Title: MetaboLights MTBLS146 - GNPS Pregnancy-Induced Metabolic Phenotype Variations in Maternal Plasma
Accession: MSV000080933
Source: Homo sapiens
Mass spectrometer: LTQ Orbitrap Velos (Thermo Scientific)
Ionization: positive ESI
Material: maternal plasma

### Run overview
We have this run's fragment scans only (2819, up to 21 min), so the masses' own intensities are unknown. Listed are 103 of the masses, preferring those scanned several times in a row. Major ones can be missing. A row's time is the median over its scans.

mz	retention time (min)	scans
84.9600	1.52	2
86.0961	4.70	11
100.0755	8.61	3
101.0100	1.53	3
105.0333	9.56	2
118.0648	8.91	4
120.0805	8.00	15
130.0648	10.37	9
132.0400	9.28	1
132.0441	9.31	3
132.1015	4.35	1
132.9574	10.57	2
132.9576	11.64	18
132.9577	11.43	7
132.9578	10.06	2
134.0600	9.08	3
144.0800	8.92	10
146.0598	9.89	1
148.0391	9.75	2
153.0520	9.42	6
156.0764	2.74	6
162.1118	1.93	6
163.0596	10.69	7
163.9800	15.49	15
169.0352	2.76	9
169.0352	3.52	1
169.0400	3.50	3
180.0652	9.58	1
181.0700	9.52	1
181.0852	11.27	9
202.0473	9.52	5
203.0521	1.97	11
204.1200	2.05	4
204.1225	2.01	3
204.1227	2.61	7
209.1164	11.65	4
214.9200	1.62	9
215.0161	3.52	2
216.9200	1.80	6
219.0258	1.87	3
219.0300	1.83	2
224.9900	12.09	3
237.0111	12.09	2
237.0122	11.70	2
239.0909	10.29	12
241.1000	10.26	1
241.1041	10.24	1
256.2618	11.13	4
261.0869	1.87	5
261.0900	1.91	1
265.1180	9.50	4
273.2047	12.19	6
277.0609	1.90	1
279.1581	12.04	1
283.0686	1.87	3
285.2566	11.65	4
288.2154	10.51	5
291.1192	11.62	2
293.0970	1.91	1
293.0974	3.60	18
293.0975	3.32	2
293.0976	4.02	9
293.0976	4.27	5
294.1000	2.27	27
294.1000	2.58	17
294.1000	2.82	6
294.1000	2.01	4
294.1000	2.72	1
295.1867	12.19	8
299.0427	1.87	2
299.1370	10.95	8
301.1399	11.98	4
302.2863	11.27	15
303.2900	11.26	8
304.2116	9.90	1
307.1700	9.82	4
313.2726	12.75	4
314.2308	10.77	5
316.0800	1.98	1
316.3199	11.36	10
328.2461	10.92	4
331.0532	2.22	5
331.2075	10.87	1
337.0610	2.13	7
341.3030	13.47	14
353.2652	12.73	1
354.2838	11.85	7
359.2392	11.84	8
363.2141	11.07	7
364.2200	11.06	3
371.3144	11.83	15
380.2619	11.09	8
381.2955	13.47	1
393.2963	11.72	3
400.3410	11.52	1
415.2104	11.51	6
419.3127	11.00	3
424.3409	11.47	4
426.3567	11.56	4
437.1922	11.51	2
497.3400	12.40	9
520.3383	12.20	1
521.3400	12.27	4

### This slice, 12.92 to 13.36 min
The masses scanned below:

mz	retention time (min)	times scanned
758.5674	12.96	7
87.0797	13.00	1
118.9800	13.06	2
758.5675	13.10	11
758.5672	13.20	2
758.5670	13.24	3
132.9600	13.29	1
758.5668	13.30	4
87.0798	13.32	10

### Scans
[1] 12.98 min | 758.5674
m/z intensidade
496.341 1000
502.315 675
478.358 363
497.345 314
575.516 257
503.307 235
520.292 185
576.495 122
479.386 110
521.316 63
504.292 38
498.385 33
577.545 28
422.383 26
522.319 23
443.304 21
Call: Best ion formula, uncertain: C42H81NO8P+. A better scan would help confirm this. Estimated probability 0.66.
Peak assignments: 479.386 = C26H56O5P+; 496.341 = C24H51NO7P+

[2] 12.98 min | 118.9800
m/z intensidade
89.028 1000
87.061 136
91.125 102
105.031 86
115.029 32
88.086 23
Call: Reads as inorganic or metal-containing ion. A better scan would help confirm this. Estimated probability 0.78.

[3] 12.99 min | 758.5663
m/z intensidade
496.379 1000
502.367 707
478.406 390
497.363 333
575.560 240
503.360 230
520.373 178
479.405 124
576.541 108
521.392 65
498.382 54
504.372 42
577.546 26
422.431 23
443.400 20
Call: Tentatively the lipid PC 34:2 (C42H80NO8P, [M+H]+). A better scan would help confirm this. Estimated probability 0.56.
Peak assignments: 496.379 = C25H55NO6P+; 502.367 = C27H53NO5P+; 520.373 = C27H55NO6P+

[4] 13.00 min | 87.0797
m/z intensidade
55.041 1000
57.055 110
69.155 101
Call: Ion formula C5H11O+; adduct and structure open. A better scan would help confirm this. Much of the strong signal is not assigned to this ion.

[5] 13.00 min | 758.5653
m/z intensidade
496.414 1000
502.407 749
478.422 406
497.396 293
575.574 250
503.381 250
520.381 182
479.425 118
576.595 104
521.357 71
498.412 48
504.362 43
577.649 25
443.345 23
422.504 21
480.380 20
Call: Best ion formula, uncertain: C42H81NO8P+. A better scan would help confirm this. Estimated probability 0.74.
Peak assignments: 478.422 = C30H56NO3+; 496.414 = C26H59NO5P+; 497.396 = C26H58O6P+; 498.412 = C29H56NO5+; 521.357 = C27H54O7P+; 575.574 = C39H75O2+

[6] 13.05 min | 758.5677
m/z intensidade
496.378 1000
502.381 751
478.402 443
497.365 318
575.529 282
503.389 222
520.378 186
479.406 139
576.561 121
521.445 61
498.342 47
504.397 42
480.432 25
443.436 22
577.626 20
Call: Tentatively the lipid PC 34:2 (C42H80NO8P, [M+H]+). A better scan would help confirm this. Estimated probability 0.56.
Peak assignments: 478.402 = C26H57NO4P+; 496.378 = C25H55NO6P+; 503.389 = C28H56O5P+; 520.378 = C27H55NO6P+

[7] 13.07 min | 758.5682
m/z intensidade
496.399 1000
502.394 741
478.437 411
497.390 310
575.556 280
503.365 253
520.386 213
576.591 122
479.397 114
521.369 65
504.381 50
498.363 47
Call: Likely the lipid PC 34:2 (C42H80NO8P, [M+H]+). A better scan would help confirm this. Estimated probability 0.85.
Peak assignments: 478.437 = C27H61NO3P+; 496.399 = C29H54NO5+; 504.381 = C27H55NO5P+; 575.556 = C35H76O3P+

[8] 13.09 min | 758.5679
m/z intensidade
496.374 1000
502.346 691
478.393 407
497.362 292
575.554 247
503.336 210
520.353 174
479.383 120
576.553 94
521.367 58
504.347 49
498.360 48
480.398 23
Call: Best ion formula, uncertain: C42H81NO8P+. A better scan would help confirm this. Estimated probability 0.87.
Peak assignments: 479.383 = C26H56O5P+; 496.374 = C25H55NO6P+; 497.362 = C25H54O7P+; 498.360 = C24H53NO7P+; 502.346 = C23H53NO8P+; 504.347 = C26H51NO6P+; 575.554 = C35H76O3P+

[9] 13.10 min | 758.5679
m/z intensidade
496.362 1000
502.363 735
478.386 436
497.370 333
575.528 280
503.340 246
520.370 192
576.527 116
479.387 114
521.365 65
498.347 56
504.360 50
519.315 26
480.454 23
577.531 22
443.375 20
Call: Ion formula C42H81NO8P+; adduct and structure open. A better scan would help confirm this.

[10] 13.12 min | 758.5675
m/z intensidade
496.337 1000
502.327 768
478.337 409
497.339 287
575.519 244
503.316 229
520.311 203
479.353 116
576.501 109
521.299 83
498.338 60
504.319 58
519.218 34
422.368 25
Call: Best ion formula, uncertain: C42H81NO8P+. A better scan would help confirm this. Estimated probability 0.52.
Peak assignments: 496.337 = C24H51NO7P+; 502.327 = C26H49NO6P+; 503.316 = C26H48O7P+; 576.501 = C36H66NO4+

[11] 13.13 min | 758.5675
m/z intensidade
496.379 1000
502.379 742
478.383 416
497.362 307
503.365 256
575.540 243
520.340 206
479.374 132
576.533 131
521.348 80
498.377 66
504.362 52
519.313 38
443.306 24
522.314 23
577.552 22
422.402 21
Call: Tentatively the lipid PC 34:2 (C42H80NO8P, [M+H]+). A better scan would help confirm this. Estimated probability 0.56.
Peak assignments: 479.374 = C29H51O5+; 496.379 = C25H55NO6P+; 497.362 = C25H54O7P+; 520.340 = C26H51NO7P+; 575.540 = C38H71O3+; 576.533 = C37H70NO3+

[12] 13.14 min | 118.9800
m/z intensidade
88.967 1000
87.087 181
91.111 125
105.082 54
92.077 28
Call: Reads as inorganic or metal-containing ion. A better scan would help confirm this. Estimated probability 0.78.

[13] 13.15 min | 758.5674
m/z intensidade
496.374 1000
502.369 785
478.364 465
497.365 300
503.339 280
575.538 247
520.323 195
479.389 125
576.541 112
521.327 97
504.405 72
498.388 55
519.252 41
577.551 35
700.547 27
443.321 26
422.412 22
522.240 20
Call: Tentatively the lipid PC 34:2 (C42H80NO8P, [M+H]+). A better scan would help confirm this. Estimated probability 0.57.
Peak assignments: 478.364 = C25H53NO5P+; 496.374 = C25H55NO6P+; 498.388 = C25H57NO6P+; 502.369 = C27H53NO5P+; 504.405 = C31H54NO4+; 575.538 = C38H71O3+

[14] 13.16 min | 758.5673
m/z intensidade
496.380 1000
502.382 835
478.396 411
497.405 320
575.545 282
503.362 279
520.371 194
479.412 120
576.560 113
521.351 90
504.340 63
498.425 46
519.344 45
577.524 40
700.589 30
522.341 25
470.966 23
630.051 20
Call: Tentatively the lipid PC 34:2 (C42H80NO8P, [M+H]+). A better scan would help confirm this. Estimated probability 0.56.
Peak assignments: 479.412 = C30H55O4+; 504.340 = C26H51NO6P+; 519.344 = C27H52O7P+; 575.545 = C38H71O3+

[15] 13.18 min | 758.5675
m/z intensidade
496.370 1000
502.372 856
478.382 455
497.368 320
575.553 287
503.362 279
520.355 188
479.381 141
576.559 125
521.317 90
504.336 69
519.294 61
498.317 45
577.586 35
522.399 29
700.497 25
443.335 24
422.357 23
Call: Tentatively the lipid PC 34:2 (C42H80NO8P, [M+H]+). A better scan would help confirm this. Estimated probability 0.56.
Peak assignments: 498.317 = C23H49NO8P+; 575.553 = C35H76O3P+

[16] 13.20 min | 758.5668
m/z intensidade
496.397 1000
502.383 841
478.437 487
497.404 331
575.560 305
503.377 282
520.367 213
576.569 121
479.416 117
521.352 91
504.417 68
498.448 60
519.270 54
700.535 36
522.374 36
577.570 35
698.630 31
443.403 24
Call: Best ion formula, uncertain: C42H81NO8P+. A better scan would help confirm this. Estimated probability 0.68.
Peak assignments: 478.437 = C27H61NO3P+; 496.397 = C29H54NO5+; 504.417 = C28H59NO4P+

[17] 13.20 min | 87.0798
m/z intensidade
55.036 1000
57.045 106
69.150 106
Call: Best ion formula, uncertain: C5H11O+. A better scan would help confirm this. Much of the strong signal is not assigned to this ion.

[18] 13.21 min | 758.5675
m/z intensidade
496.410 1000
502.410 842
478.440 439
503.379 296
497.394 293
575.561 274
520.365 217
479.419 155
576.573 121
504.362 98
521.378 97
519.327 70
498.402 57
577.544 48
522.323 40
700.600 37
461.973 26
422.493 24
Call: Likely the lipid PC 34:2 (C42H80NO8P, [M+H]+). A better scan would help confirm this. Estimated probability 0.78.
Peak assignments: 478.440 = C27H61NO3P+; 479.419 = C27H60O4P+; 496.410 = C26H59NO5P+; 497.394 = C26H58O6P+; 576.573 = C38H74NO2+

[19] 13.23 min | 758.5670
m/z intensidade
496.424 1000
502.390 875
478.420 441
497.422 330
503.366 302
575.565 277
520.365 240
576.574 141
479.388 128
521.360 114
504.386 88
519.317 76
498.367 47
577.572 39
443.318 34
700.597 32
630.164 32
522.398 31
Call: Best ion formula, uncertain: C42H81NO8P+. A better scan would help confirm this. Estimated probability 0.76.
Peak assignments: 479.388 = C26H56O5P+; 497.422 = C30H57O5+; 521.360 = C27H54O7P+; 576.574 = C38H74NO2+

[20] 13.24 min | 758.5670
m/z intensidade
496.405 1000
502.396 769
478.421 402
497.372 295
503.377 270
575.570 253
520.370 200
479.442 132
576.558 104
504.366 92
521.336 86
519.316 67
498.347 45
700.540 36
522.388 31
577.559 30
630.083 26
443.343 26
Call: Best ion formula, uncertain: C42H81NO8P+. A better scan would help confirm this. Estimated probability 0.77.

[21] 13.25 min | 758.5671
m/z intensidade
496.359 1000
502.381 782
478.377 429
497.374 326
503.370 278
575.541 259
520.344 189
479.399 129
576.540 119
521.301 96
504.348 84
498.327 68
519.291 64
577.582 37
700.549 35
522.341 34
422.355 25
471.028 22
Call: Best ion formula, uncertain: C42H81NO8P+. A better scan would help confirm this. Estimated probability 0.74.
Peak assignments: 497.374 = C29H54O4P+; 504.348 = C26H51NO6P+; 520.344 = C26H51NO7P+; 575.541 = C38H71O3+

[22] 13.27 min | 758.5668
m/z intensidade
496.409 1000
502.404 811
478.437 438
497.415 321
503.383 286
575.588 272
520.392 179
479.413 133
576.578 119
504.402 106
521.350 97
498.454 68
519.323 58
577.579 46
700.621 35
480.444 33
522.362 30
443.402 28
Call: Best ion formula, uncertain: C42H81NO8P+. A better scan would help confirm this. Estimated probability 0.77.
Peak assignments: 478.437 = C27H61NO3P+; 479.413 = C30H55O4+; 496.409 = C26H59NO5P+; 498.454 = C30H60NO4+; 502.404 = C28H57NO4P+; 504.402 = C31H54NO4+

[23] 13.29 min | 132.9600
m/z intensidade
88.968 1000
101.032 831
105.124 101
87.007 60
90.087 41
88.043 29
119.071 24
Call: Reads as inorganic or metal-containing ion. A better scan would help confirm this. Estimated probability 0.78.

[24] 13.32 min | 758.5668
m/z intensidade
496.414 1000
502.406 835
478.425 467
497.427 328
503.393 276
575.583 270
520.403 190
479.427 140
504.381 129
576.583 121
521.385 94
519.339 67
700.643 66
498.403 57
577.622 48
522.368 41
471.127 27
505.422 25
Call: Ion formula C42H81NO8P+; adduct and structure open. A better scan would help confirm this. Estimated probability 0.91.
Peak assignments: 478.425 = C30H56NO3+; 496.414 = C26H59NO5P+; 498.403 = C29H57NO3P+; 504.381 = C27H55NO5P+; 520.403 = C31H54NO5+

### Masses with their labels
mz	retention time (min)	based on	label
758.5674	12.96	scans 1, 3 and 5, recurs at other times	tentatively PC 34:2, C42H80NO8P [M+H]+ (perhaps background, or a peak's tail)
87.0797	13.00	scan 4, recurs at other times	probably C5H11O+ (the spectrum may be mixed) (perhaps background, or a peak's tail)
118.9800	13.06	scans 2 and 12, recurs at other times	probably an inorganic or metal-containing ion (perhaps background, or a peak's tail)
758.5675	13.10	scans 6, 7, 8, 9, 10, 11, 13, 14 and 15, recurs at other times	likely PC 34:2, C42H80NO8P [M+H]+ (perhaps background, or a peak's tail)
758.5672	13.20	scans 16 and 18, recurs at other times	likely PC 34:2, C42H80NO8P [M+H]+ (perhaps background, or a peak's tail)
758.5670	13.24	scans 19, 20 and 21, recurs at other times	tentatively C42H81NO8P+ (perhaps background, or a peak's tail)
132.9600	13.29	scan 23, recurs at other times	probably an inorganic or metal-containing ion (perhaps background, or a peak's tail)
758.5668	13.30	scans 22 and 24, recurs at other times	tentatively C42H81NO8P+ (perhaps background, or a peak's tail)
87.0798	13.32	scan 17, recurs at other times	tentatively C5H11O+ (the spectrum may be mixed) (perhaps background, or a peak's tail)